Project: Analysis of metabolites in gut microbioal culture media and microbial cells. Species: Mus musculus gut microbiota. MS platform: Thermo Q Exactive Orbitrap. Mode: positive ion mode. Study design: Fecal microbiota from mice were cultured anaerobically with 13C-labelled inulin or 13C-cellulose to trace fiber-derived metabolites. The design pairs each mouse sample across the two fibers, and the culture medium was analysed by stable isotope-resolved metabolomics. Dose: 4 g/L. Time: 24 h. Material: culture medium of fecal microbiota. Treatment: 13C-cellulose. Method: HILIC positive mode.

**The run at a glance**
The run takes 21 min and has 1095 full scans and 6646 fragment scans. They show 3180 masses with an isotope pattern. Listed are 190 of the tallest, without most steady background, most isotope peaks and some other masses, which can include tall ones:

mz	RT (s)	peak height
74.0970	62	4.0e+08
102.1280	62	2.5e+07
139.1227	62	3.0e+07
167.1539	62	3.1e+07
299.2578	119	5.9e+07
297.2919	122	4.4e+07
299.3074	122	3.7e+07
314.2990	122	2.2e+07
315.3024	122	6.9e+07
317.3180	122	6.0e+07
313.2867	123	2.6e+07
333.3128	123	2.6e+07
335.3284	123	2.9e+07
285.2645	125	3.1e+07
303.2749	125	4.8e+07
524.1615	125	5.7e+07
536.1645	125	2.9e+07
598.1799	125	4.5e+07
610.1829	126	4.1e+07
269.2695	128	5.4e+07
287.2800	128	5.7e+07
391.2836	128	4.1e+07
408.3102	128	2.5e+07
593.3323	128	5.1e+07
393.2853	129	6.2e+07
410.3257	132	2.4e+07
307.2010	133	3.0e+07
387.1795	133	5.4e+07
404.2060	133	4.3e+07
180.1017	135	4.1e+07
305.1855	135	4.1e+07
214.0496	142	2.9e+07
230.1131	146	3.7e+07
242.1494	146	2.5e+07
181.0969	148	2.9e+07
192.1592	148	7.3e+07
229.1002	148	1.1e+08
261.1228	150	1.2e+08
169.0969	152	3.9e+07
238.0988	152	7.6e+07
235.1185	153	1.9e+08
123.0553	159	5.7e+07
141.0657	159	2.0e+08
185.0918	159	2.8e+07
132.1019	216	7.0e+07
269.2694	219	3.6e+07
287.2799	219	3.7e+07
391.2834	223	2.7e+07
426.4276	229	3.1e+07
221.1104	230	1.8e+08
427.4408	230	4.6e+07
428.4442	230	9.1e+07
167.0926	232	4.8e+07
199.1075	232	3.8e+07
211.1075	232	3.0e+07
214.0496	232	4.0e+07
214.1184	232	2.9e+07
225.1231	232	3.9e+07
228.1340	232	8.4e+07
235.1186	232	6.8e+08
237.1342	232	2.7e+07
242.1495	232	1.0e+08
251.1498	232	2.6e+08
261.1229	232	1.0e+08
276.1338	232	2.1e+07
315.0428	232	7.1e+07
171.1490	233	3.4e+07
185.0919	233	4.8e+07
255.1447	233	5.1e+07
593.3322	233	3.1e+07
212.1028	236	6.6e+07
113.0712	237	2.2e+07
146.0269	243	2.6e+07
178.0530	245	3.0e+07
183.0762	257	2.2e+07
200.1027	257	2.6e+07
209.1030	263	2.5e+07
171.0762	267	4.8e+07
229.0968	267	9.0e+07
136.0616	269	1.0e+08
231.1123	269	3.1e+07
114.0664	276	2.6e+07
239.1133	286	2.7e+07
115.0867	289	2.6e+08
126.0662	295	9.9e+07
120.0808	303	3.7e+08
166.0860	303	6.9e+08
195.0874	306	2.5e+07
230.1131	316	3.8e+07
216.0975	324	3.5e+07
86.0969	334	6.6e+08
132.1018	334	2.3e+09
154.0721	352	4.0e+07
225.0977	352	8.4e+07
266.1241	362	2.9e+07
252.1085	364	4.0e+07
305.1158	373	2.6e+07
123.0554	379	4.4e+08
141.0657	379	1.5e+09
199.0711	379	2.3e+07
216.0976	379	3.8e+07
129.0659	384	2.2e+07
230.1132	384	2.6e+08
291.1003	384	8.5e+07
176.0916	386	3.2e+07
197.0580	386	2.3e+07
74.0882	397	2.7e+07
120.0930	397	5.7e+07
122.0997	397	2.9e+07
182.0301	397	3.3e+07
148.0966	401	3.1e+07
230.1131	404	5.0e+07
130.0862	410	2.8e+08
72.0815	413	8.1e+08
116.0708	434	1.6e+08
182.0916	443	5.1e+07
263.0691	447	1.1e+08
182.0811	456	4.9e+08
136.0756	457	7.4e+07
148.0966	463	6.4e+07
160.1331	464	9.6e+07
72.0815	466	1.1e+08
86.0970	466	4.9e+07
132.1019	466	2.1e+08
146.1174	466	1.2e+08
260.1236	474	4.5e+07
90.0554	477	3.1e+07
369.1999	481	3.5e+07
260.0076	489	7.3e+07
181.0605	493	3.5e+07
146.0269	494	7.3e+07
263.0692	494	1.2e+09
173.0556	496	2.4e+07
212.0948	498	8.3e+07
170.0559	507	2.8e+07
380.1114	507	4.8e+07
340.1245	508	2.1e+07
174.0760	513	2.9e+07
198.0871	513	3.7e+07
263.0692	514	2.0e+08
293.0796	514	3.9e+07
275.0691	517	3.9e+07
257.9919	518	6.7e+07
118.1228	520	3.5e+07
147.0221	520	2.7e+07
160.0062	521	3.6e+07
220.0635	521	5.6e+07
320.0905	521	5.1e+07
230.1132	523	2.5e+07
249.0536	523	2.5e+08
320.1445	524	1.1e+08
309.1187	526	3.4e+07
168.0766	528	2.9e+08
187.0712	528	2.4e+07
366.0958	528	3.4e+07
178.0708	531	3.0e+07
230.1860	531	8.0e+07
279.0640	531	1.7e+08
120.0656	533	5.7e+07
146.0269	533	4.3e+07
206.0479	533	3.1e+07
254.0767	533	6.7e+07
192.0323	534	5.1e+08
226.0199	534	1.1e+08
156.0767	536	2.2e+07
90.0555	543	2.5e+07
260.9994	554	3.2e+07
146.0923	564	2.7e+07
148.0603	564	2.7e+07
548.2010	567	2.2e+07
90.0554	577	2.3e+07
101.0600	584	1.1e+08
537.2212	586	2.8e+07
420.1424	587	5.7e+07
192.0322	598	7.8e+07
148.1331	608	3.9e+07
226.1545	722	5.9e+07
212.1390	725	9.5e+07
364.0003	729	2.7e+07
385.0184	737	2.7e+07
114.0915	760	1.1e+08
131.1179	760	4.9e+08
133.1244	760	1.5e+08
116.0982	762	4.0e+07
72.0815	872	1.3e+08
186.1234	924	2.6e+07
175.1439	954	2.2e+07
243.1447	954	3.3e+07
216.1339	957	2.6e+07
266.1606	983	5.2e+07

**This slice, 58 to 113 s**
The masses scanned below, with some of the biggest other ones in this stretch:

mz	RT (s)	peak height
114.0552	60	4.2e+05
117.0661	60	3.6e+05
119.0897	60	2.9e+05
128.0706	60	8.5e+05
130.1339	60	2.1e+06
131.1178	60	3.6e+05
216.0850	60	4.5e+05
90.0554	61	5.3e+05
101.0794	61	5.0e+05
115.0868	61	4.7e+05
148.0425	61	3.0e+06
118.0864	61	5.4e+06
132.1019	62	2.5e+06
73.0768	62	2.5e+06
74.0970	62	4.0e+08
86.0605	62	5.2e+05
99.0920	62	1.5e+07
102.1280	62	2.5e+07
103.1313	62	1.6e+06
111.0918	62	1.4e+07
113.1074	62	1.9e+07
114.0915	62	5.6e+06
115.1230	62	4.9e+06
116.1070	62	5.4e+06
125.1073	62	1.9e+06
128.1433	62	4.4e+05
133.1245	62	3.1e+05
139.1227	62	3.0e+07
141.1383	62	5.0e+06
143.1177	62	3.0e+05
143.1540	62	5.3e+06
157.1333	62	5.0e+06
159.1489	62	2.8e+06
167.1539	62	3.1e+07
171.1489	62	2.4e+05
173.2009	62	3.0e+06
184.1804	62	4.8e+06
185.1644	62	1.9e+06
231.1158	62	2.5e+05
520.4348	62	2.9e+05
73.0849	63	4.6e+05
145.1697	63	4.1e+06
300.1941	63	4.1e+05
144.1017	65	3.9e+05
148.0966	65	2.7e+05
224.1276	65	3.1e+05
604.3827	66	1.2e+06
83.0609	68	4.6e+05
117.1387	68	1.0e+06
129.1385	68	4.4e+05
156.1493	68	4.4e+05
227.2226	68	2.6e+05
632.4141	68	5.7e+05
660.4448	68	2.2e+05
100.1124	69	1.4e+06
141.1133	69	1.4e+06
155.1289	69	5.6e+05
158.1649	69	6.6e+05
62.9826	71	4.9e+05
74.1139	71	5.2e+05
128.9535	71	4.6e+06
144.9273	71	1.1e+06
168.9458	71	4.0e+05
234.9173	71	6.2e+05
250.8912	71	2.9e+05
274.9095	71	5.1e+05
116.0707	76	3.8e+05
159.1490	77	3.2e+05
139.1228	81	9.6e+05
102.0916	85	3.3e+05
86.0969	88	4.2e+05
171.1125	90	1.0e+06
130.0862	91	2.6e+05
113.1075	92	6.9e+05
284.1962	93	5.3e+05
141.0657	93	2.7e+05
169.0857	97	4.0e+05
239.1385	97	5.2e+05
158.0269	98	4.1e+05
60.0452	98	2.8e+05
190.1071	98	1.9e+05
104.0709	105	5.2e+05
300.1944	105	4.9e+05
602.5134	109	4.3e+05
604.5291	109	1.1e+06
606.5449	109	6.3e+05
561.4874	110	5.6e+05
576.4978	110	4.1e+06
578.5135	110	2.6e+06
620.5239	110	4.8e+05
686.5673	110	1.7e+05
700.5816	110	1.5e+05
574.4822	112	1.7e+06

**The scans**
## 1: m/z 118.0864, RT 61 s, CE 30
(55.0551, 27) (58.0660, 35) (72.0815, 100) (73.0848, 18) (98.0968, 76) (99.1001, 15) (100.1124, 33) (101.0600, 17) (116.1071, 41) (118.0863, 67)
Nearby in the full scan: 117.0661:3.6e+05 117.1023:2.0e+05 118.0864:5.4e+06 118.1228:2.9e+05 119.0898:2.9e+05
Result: The ion is C5H12NO2+.
Peaks: 118.0863: C5H12NO2+ precursor | 101.0600: C5H9O2+ loss of NH3 | 72.0815: C4H10N+ loss of CH2O2 | 58.0660: C3H8N+ loss of C2H4O2 | 55.0551: C4H7+ loss of CH5NO2

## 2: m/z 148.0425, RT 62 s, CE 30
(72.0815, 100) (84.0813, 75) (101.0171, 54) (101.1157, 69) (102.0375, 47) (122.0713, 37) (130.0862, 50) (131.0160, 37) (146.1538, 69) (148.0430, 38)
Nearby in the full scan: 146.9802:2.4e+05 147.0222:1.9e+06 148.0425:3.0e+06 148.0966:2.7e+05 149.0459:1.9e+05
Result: The ion is C5H10NO2S+.

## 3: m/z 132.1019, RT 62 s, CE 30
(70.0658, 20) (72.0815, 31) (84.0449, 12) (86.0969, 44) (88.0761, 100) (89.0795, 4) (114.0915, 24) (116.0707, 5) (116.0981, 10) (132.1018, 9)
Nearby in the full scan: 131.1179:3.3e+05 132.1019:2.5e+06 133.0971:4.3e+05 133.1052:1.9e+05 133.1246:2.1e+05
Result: Ion C6H14NO2+, likely [M+H]+ of C6H13NO2; structure open.
Chance of each structure for C6H13NO2 [M+H]+: 4-(2-Hydroxyethyl)morpholine, OCCN1CCOCC1, p=0.17 | other, p=0.83
Peaks: 132.1018: C6H14NO2+ precursor | 116.0707: C5H10NO2+ loss of CH4 | 114.0915: C6H12NO+ loss of H2O | 88.0761: C4H10NO+ loss of C2H4O | 86.0969: C5H12N+ loss of CH2O2 | 84.0449: C4H6NO+ | 72.0815: C4H10N+ loss of C2H4O2 | 70.0658: C4H8N+ loss of C2H6O2

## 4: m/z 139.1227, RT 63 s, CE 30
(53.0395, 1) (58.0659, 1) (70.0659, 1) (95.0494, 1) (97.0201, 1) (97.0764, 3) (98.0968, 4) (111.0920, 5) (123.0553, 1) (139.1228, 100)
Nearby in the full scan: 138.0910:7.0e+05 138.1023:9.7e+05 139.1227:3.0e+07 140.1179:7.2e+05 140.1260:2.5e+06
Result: The ion is C8H15N2+.
Peaks: 139.1228: C8H15N2+ precursor | 111.0920: C6H11N2+ loss of C2H4 | 98.0968: C6H12N+ loss of C2H3N | 97.0764: C5H9N2+ loss of C3H6 | 70.0659: C4H8N+ loss of C4H7N | 58.0659: C3H8N+ loss of C5H7N | 53.0395: C4H5+ loss of C4H10N2

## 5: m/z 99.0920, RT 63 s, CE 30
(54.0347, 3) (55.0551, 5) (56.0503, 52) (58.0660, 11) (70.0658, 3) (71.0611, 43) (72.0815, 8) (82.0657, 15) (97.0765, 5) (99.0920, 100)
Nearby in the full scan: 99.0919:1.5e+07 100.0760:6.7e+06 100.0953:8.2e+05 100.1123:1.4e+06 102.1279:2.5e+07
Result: Ion C5H11N2+, likely [M+H]+ of C5H10N2; structure open.
Peaks: 99.0920: C5H11N2+ precursor | 82.0657: C5H8N+ loss of NH3 | 72.0815: C4H10N+ loss of HCN | 71.0611: C3H7N2+ loss of C2H4 | 70.0658: C4H8N+ loss of CH3N | 58.0660: C3H8N+ loss of C2H3N | 56.0503: C3H6N+ loss of C2H5N | 55.0551: C4H7+ loss of CH4N2 | 54.0347: C3H4N+ loss of C2H7N

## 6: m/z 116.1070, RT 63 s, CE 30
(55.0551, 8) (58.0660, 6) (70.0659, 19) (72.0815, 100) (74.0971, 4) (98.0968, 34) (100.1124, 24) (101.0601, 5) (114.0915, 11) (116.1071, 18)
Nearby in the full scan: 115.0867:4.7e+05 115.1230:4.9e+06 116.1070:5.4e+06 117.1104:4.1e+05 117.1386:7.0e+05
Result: The ion is C6H14NO+.
Peaks: 116.1071: C6H14NO+ precursor | 98.0968: C6H12N+ loss of H2O | 72.0815: C4H10N+ loss of C2H4O | 70.0659: C4H8N+ loss of C2H6O | 58.0660: C3H8N+ loss of C3H6O | 55.0551: C4H7+ loss of C2H7NO

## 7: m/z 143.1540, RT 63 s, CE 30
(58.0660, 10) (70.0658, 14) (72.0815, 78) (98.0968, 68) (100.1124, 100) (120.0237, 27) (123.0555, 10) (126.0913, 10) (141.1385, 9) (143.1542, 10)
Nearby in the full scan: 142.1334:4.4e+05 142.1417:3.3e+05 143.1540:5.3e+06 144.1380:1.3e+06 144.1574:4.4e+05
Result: The ion is C8H19N2+.
Peaks: 143.1542: C8H19N2+ precursor | 100.1124: C6H14N+ loss of C2H5N | 98.0968: C6H12N+ loss of C2H7N | 72.0815: C4H10N+ loss of C4H9N | 70.0658: C4H8N+ loss of C4H11N | 58.0660: C3H8N+ loss of C5H11N

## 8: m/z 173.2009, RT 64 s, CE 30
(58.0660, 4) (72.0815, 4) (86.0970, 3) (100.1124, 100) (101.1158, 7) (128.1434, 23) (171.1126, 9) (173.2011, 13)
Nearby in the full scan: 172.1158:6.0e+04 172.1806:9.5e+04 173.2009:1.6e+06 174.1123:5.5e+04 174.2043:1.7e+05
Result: Ion C10H25N2+, likely [M+H]+ of C10H24N2; structure open.
Chance of each structure for C10H24N2 [M+H]+: 1-N,1-N,3-N-triethylbutane-1,3-diamine, CCNC(C)CCN(CC)CC, p=0.14 | other, p=0.86
Peaks: 173.2011: C10H25N2+ precursor | 128.1434: C8H18N+ loss of C2H7N | 100.1124: C6H14N+ loss of C4H11N

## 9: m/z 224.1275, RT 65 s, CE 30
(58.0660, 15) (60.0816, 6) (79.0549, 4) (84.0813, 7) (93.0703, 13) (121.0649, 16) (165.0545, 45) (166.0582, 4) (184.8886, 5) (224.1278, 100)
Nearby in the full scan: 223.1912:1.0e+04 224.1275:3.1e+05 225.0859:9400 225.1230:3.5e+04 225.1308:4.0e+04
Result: The ion is C12H18NO3+.
Peaks: 224.1278: C12H18NO3+ precursor | 165.0545: C9H9O3+ loss of C3H9N | 121.0649: C8H9O+ loss of C4H9NO2 | 93.0703: C7H9+ loss of C5H9NO3 | 84.0813: C5H10N+ loss of C7H8O3 | 79.0549: C6H7+ loss of C6H11NO3 | 60.0816: C3H10N+ loss of C9H8O3 | 58.0660: C3H8N+ loss of C9H10O3

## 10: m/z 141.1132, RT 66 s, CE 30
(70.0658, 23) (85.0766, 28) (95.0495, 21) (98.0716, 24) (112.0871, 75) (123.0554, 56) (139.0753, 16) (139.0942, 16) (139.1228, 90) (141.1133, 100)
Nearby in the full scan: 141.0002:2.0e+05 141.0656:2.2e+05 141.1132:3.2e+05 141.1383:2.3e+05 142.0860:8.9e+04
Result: Ion C6H13N4+, likely [M+H]+ of C6H12N4; structure open. The spectrum may be mixed.

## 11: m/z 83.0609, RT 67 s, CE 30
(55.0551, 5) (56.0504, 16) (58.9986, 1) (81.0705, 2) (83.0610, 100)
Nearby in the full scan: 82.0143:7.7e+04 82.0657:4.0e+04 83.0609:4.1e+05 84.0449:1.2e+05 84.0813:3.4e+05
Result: Ion C4H7N2+, likely [M+H]+ of C4H6N2; structure open.
Chance of each structure for C4H6N2 [M+H]+: Fomepizole, Cc1cn[nH]c1, p=0.22 | 4-methylimidazole, Cc1cnc[nH]1, p=0.06 | N-methylpyrazole, Cn1cccn1, p=0.03 | other, p=0.69
Peaks: 83.0610: C4H7N2+ precursor | 56.0504: C3H6N+ loss of HCN

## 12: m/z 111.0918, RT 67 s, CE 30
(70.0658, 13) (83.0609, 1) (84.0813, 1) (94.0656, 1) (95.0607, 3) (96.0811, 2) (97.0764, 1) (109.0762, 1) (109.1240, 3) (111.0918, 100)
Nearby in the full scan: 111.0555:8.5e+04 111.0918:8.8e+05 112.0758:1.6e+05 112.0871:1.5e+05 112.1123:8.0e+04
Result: Comes out with scan 4, whose fragments include this mass, so it may be a piece broken off in the ion source. From this scan alone: The ion is C6H11N2+.
Peaks: 111.0918: C6H11N2+ precursor | 97.0764: C5H9N2+ loss of CH2 | 95.0607: C5H7N2+ loss of CH4 | 94.0656: C6H8N+ loss of NH3 | 84.0813: C5H10N+ loss of HCN | 83.0609: C4H7N2+ loss of C2H4 | 70.0658: C4H8N+ loss of C2H3N

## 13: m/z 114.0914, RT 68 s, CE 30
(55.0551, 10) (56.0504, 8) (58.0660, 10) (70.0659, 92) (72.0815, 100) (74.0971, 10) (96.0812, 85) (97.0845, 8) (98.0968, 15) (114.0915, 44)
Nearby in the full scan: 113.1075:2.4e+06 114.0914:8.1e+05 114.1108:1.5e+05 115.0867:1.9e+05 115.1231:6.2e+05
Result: The ion is C6H12NO+.
Peaks: 114.0915: C6H12NO+ precursor | 96.0812: C6H10N+ loss of H2O | 72.0815: C4H10N+ loss of C2H2O | 70.0659: C4H8N+ loss of C2H4O | 58.0660: C3H8N+ loss of C3H4O | 56.0504: C3H6N+ loss of C3H6O | 55.0551: C4H7+ loss of C2H5NO

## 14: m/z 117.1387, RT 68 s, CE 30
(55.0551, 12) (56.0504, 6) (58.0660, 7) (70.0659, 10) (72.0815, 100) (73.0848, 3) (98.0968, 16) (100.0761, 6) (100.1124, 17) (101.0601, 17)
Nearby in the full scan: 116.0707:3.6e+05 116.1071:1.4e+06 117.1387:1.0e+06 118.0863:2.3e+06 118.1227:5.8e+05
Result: The ion is C6H17N2+.
Peaks: 100.1124: C6H14N+ loss of NH3 | 72.0815: C4H10N+ loss of C2H7N | 58.0660: C3H8N+ loss of C3H9N | 56.0504: C3H6N+ | 55.0551: C4H7+

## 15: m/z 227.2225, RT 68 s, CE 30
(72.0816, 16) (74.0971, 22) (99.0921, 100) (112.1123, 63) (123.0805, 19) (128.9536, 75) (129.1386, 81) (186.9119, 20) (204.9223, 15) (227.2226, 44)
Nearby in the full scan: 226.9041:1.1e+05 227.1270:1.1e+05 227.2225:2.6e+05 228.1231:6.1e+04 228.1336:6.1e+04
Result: Tentative composition C12H27N4+. Another ion of the same compound would help confirm this. The spectrum may be mixed.
Peaks: 227.2226: C12H27N4+ precursor | 129.1386: C7H17N2+ loss of C5H10N2 | 112.1123: C7H14N+ loss of C5H13N3 | 99.0921: C5H11N2+ loss of C7H16N2 | 74.0971: C4H12N+ loss of C8H15N3 | 72.0816: C4H10N+ loss of C8H17N3

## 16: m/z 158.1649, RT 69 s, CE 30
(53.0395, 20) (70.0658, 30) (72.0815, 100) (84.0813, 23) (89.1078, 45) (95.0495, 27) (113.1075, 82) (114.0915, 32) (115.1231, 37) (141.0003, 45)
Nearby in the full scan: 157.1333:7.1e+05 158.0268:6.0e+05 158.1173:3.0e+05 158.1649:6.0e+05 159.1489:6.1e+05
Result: The ion is C8H20N3+.
Peaks: 115.1231: C6H15N2+ loss of C2H5N | 113.1075: C6H13N2+ loss of C2H7N | 89.1078: C4H13N2+ loss of C4H7N | 84.0813: C5H10N+ loss of C3H10N2 | 72.0815: C4H10N+ loss of C4H10N2 | 70.0658: C4H8N+ loss of C4H12N2 | 53.0395: C4H5+

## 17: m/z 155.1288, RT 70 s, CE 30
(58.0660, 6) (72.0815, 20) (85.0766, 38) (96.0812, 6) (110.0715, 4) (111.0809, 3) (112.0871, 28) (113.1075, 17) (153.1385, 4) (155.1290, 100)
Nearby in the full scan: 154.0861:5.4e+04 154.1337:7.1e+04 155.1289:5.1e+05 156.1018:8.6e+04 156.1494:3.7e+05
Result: Ion C7H15N4+, likely [M+H]+ of C7H14N4; structure open.
Peaks: 155.1290: C7H15N4+ precursor | 113.1075: C6H13N2+ loss of CH2N2 | 112.0871: C5H10N3+ loss of C2H5N | 110.0715: C5H8N3+ loss of C2H7N | 96.0812: C6H10N+ loss of CH5N3 | 85.0766: C4H9N2+ loss of C3H6N2 | 72.0815: C4H10N+ loss of C3H5N3 | 58.0660: C3H8N+ loss of C4H7N3

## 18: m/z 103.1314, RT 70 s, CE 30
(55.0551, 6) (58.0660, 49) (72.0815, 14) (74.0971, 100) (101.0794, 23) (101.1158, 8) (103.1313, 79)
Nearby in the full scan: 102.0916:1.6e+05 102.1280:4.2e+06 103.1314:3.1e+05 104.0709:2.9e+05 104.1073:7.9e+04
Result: Tentative composition C6H16N+. The selected precursor is its M+1 isotope peak.

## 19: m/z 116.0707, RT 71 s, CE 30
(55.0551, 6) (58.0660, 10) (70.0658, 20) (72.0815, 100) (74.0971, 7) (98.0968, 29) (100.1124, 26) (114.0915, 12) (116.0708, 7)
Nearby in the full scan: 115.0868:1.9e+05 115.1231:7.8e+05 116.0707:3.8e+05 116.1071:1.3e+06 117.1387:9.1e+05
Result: Ion C5H10NO2+, likely [M+H]+ of C5H9NO2; structure open.
Chance of each structure for C5H9NO2 [M+H]+: Proline, O=C(O)C1CCCN1, p=0.06 | 2-(prop-1-enylamino)acetic acid, CC=CNCC(=O)O, p=0.04 | other, p=0.90
Peaks: 116.0708: C5H10NO2+ precursor | 72.0815: C4H10N+ loss of CO2 | 70.0658: C4H8N+ loss of CH2O2 | 58.0660: C3H8N+ loss of C2H2O2 | 55.0551: C4H7+ loss of CH3NO2

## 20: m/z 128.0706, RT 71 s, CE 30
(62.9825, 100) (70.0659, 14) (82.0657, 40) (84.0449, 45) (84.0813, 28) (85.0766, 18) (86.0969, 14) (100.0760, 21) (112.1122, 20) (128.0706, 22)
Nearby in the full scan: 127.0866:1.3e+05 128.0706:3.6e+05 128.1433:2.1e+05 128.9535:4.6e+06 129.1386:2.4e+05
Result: The ion is C6H10NO2+. The spectrum may be mixed.

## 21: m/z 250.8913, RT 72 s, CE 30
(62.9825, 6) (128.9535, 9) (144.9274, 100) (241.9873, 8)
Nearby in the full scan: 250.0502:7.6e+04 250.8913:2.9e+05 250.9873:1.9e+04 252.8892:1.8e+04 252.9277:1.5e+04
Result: Reads as inorganic or metal-containing ion.

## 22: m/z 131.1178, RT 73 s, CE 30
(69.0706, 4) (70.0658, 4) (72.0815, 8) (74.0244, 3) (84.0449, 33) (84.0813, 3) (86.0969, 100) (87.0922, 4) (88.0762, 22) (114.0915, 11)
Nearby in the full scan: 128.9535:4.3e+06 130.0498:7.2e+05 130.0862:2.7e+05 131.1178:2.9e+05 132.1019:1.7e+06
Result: The ion is C6H15N2O+.
Peaks: 114.0915: C6H12NO+ loss of NH3 | 88.0762: C4H10NO+ loss of C2H5N | 87.0922: C4H11N2+ loss of C2H4O | 86.0969: C5H12N+ loss of CH3NO | 72.0815: C4H10N+ loss of C2H5NO

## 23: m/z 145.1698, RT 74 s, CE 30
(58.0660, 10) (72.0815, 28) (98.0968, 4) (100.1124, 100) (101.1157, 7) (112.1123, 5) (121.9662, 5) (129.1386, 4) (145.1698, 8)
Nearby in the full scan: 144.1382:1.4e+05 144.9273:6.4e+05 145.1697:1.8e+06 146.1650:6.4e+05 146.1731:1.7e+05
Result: Ion C8H21N2+, likely [M+H]+ of C8H20N2; structure open. Class: Organonitrogen compounds.
Chance of each structure for C8H20N2 [M+H]+: N,N'-diethylbutane-1,4-diamine, CCNCCCCNCC, p=0.32 | other, p=0.68
Peaks: 145.1698: C8H21N2+ precursor | 100.1124: C6H14N+ loss of C2H7N | 72.0815: C4H10N+ loss of C4H11N | 58.0660: C3H8N+ loss of C5H13N

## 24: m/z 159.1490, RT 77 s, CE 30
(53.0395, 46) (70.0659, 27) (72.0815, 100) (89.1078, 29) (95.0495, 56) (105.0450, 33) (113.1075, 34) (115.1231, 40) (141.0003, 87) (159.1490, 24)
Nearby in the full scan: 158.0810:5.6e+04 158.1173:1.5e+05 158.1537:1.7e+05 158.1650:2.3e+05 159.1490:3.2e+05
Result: Ion C8H19N2O+, likely [M+H]+ of C8H18N2O; structure open.
Peaks: 159.1490: C8H19N2O+ precursor | 115.1231: C6H15N2+ loss of C2H4O | 113.1075: C6H13N2+ loss of C2H6O | 89.1078: C4H13N2+ loss of C4H6O | 72.0815: C4H10N+ loss of C4H9NO | 70.0659: C4H8N+ loss of C4H11NO | 53.0395: C4H5+

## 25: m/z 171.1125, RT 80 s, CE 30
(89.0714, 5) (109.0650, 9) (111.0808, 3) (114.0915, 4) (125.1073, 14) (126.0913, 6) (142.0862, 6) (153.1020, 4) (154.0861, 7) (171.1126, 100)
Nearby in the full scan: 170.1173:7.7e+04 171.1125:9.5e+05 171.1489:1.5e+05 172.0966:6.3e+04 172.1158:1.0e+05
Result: The ion is C8H15N2O2+.
Peaks: 171.1126: C8H15N2O2+ precursor | 154.0861: C8H12NO2+ loss of NH3 | 153.1020: C8H13N2O+ loss of H2O | 142.0862: C7H12NO2+ loss of CH3N | 126.0913: C7H12NO+ loss of CH3NO | 125.1073: C7H13N2+ loss of CH2O2 | 114.0915: C6H12NO+ loss of C2H3NO | 111.0808: C7H11O+ loss of CH4N2O | 109.0650: C7H9O+ loss of CH6N2O | 89.0714: C3H9N2O+ loss of C5H6O

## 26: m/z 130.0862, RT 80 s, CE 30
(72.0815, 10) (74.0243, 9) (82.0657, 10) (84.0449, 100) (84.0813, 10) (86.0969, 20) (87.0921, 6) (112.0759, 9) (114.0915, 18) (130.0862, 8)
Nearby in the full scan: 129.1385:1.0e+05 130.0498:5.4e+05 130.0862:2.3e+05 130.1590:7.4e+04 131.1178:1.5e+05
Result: Ion C6H12NO2+, likely [M+H]+ of C6H11NO2; structure open.
Peaks: 130.0862: C6H12NO2+ precursor | 112.0759: C6H10NO+ loss of H2O | 86.0969: C5H12N+ loss of CO2 | 84.0813: C5H10N+ loss of CH2O2 | 84.0449: C4H6NO+ loss of C2H6O | 82.0657: C5H8N+ loss of CH4O2 | 74.0243: C2H4NO2+ loss of C4H8 | 72.0815: C4H10N+ loss of C2H2O2

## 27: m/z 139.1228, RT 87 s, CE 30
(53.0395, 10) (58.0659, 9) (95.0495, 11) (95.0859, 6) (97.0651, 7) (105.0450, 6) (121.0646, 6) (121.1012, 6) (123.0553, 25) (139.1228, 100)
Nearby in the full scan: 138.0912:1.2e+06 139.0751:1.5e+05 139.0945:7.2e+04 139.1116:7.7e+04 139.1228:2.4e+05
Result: Tentative composition C8H15N2+. The spectrum may be mixed.

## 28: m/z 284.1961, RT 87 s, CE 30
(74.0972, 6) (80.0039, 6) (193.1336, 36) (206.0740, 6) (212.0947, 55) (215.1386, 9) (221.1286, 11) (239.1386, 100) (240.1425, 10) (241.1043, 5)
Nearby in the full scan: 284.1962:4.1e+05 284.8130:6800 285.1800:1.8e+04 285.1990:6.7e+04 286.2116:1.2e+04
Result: Mass differences fit C2H7N to 239.1386, C3H9NO2 to 193.1336. By mass alone: 74.0972 C4H12N+.

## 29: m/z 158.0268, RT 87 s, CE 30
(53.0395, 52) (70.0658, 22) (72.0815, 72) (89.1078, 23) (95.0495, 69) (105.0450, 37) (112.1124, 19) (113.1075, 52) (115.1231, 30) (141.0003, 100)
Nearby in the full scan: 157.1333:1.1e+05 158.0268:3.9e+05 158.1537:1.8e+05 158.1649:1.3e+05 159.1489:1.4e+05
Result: Likely Benzenesulfonamide, NS(=O)(=O)c1ccccc1 or a close isomer (C6H7NO2S, [M+H]+). The spectrum may be mixed.

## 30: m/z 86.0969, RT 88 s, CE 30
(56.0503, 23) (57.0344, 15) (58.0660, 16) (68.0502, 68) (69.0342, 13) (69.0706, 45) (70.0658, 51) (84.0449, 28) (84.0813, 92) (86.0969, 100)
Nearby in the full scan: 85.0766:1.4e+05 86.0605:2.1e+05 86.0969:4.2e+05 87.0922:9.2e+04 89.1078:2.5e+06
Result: Ion C5H12N+, likely [M+H]+ of C5H11N; structure open.

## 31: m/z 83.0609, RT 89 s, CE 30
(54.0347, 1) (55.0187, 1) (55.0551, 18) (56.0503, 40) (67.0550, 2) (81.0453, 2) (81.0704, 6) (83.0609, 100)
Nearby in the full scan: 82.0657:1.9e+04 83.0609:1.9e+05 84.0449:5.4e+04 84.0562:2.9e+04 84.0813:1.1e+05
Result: Tentative composition C4H7N2+.
Chance of each structure for C4H6N2 [M+H]+: Fomepizole, Cc1cn[nH]c1, p=0.12 | 4-methylimidazole, Cc1cnc[nH]1, p=0.07 | 1-Methylimidazole, Cn1ccnc1, p=0.05 | 2-Methylimidazole, Cc1ncc[nH]1, p=0.04 | other, p=0.72
Peaks: 83.0609: C4H7N2+ precursor | 56.0503: C3H6N+ loss of HCN

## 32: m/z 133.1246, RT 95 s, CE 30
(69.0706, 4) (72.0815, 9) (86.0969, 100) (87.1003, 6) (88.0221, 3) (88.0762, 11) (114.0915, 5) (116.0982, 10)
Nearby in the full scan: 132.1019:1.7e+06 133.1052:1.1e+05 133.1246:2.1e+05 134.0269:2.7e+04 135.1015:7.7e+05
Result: Tentative composition C6H15N2O+. The selected precursor is its M+2 isotope peak.

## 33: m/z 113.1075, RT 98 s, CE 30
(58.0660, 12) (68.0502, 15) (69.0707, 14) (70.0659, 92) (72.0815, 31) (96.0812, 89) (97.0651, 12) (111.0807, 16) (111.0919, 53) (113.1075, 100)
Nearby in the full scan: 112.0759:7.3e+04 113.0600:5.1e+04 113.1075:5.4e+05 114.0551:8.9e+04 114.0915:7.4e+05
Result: The ion is C6H13N2+.
Peaks: 113.1075: C6H13N2+ precursor | 96.0812: C6H10N+ loss of NH3 | 72.0815: C4H10N+ loss of C2H3N | 70.0659: C4H8N+ loss of C2H5N | 69.0707: C5H9+ loss of CH4N2 | 68.0502: C4H6N+ loss of C2H7N | 58.0660: C3H8N+ loss of C3H5N

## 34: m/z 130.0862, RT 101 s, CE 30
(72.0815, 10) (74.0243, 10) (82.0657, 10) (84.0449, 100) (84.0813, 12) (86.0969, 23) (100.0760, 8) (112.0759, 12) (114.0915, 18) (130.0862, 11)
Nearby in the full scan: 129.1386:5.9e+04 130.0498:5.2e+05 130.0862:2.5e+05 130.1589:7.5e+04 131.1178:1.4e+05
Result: Ion C6H12NO2+, likely [M+H]+ of C6H11NO2; structure open. The spectrum may be mixed.
Peaks: 130.0862: C6H12NO2+ precursor | 112.0759: C6H10NO+ loss of H2O | 100.0760: C5H10NO+ loss of CH2O | 86.0969: C5H12N+ loss of CO2 | 84.0813: C5H10N+ loss of CH2O2 | 84.0449: C4H6NO+ loss of C2H6O | 82.0657: C5H8N+ loss of CH4O2 | 74.0243: C2H4NO2+ loss of C4H8 | 72.0815: C4H10N+ loss of C2H2O2

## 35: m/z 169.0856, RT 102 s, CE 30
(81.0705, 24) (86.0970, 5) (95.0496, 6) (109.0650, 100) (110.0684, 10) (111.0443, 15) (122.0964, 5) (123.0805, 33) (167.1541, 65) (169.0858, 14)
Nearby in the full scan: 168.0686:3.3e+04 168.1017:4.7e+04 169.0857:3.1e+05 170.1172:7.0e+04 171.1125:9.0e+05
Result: Ion C9H13O3+, likely [M+H]+ of C9H12O3; structure open.
Peaks: 169.0858: C9H13O3+ precursor | 123.0805: C8H11O+ loss of CH2O2 | 111.0443: C6H7O2+ loss of C3H6O | 109.0650: C7H9O+ loss of C2H4O2 | 95.0496: C6H7O+ loss of C3H6O2 | 81.0705: C6H9+ loss of C3H4O3

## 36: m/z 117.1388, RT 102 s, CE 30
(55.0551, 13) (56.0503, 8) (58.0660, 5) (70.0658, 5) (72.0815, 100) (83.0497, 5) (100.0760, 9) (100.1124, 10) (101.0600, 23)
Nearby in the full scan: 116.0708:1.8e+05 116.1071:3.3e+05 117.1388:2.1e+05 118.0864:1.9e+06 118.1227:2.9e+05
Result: The ion is C6H17N2+.
Peaks: 100.1124: C6H14N+ loss of NH3 | 72.0815: C4H10N+ loss of C2H7N | 58.0660: C3H8N+ loss of C3H9N | 56.0503: C3H6N+ | 55.0551: C4H7+

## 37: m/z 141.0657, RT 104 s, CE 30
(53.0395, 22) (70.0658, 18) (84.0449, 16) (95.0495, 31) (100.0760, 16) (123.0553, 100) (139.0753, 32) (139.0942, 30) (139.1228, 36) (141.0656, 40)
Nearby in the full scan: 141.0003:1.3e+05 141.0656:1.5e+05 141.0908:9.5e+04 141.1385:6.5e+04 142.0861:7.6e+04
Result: Ion C6H9N2O2+, likely [M+H]+ of C6H8N2O2; structure open.
Chance of each structure for C6H8N2O2 [M+H]+: imidazole propionate, O=C(O)CCc1c[nH]cn1, p=0.19 | other, p=0.81
Peaks: 141.0656: C6H9N2O2+ precursor | 123.0553: C6H7N2O+ loss of H2O | 84.0449: C4H6NO+ loss of C2H3NO | 70.0658: C4H8N+ loss of C2HNO2 | 53.0395: C4H5+ loss of C2H4N2O2

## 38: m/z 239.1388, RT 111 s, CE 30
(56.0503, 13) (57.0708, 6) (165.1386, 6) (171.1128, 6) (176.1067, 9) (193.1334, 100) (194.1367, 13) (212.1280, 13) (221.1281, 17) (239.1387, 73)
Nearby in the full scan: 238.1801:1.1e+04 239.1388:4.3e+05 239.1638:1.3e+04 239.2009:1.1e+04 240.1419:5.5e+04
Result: The ion is C12H19N2O3+.
Peaks: 239.1387: C12H19N2O3+ precursor | 221.1281: C12H17N2O2+ loss of H2O | 212.1280: C11H18NO3+ loss of HCN | 193.1334: C11H17N2O+ loss of CH2O2 | 176.1067: C11H14NO+ loss of CH5NO2 | 171.1128: C8H15N2O2+ loss of C4H4O | 165.1386: C10H17N2+ loss of C2H2O3 | 57.0708: C4H9+ loss of C8H10N2O3 | 56.0503: C3H6N+ loss of C9H13NO3

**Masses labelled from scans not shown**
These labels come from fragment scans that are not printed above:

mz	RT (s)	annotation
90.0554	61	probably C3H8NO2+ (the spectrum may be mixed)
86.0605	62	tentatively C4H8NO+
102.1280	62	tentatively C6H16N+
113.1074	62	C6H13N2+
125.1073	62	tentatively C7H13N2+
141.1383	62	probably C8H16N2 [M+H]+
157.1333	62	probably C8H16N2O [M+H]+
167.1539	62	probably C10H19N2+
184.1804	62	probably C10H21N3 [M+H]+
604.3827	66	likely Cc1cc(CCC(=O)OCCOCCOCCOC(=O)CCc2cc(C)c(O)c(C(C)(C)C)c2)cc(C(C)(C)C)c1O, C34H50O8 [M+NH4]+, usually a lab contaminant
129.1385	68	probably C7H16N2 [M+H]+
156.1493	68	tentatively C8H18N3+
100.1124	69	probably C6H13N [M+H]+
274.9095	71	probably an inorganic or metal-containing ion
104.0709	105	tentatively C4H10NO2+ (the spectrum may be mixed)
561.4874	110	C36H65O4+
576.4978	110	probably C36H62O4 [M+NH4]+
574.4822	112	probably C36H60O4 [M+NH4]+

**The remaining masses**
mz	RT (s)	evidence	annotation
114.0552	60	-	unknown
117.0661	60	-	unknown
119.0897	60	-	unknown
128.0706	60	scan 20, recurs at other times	probably C6H10NO2+ (the spectrum may be mixed) (perhaps background, or a peak's tail)
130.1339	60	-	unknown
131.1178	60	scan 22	C6H15N2O+
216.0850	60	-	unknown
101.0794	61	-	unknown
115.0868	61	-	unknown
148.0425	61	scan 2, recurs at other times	probably C5H10NO2S+ (perhaps background, or a peak's tail)
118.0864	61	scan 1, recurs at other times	C5H12NO2+ (perhaps background, or a peak's tail)
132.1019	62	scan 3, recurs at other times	probably C6H13NO2 [M+H]+ (perhaps background, or a peak's tail)
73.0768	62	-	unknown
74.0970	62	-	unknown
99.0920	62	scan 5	probably C5H10N2 [M+H]+
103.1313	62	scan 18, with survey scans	probably an isotope peak of 102.1280
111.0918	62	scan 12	C6H11N2+
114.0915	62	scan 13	C6H12NO+
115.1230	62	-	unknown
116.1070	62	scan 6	C6H14NO+
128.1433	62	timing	probably an in-source fragment of the molecule that gives 173.2009 (C10H24N2)
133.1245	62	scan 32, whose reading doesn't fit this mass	unknown
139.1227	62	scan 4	C8H15N2+
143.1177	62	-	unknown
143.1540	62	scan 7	C8H19N2+
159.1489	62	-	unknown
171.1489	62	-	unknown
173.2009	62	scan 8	probably C10H24N2 [M+H]+
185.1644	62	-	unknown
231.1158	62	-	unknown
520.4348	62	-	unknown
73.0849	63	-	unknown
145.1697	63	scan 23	probably C8H20N2 [M+H]+
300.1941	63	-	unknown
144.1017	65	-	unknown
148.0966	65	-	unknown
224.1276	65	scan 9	C12H18NO3+
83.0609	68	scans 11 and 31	probably C4H6N2 [M+H]+
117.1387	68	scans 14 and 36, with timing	probably [M+NH4]+ of the molecule that gives 100.1124 (C6H13N)
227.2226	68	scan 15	tentatively C12H27N4+ (the spectrum may be mixed)
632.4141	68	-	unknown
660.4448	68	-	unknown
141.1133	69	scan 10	probably C6H12N4 [M+H]+ (the spectrum may be mixed)
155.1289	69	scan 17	probably C7H14N4 [M+H]+
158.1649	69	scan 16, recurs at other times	C8H20N3+ (perhaps background, or a peak's tail)
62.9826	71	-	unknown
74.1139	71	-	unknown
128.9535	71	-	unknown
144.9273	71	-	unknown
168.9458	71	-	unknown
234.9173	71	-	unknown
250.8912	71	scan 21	probably an inorganic or metal-containing ion
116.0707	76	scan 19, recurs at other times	probably C5H9NO2 [M+H]+ (perhaps background, or a peak's tail)
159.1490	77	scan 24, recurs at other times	probably C8H18N2O [M+H]+ (perhaps background, or a peak's tail)
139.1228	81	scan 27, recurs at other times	tentatively C8H15N2+ (the spectrum may be mixed) (perhaps background, or a peak's tail)
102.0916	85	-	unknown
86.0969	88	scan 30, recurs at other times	probably C5H11N [M+H]+ (perhaps background, or a peak's tail)
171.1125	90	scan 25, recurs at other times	C8H15N2O2+ (perhaps background, or a peak's tail)
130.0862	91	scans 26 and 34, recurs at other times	probably C6H11NO2 [M+H]+ (perhaps background, or a peak's tail)
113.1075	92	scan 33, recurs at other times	C6H13N2+ (perhaps background, or a peak's tail)
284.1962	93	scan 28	unknown
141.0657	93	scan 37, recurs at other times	probably C6H8N2O2 [M+H]+ (perhaps background, or a peak's tail)
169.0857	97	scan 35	probably C9H12O3 [M+H]+
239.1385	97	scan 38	C12H19N2O3+
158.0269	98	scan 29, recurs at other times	likely Benzenesulfonamide or an isomer, C6H7NO2S [M+H]+ (the spectrum may be mixed) (perhaps background, or a peak's tail)
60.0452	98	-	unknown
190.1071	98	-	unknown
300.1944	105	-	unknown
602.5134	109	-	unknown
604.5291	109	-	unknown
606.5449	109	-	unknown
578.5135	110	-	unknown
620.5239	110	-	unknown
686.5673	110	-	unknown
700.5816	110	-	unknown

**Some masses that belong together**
- At 62 s, 2 masses probably come from one molecule, C10H24N2: 173.2009 [M+H]+ and 128.1433 fragment.
- At 69 s, 2 masses probably come from one molecule, C6H13N: 100.1124 [M+H]+ and 117.1387 [M+NH4]+.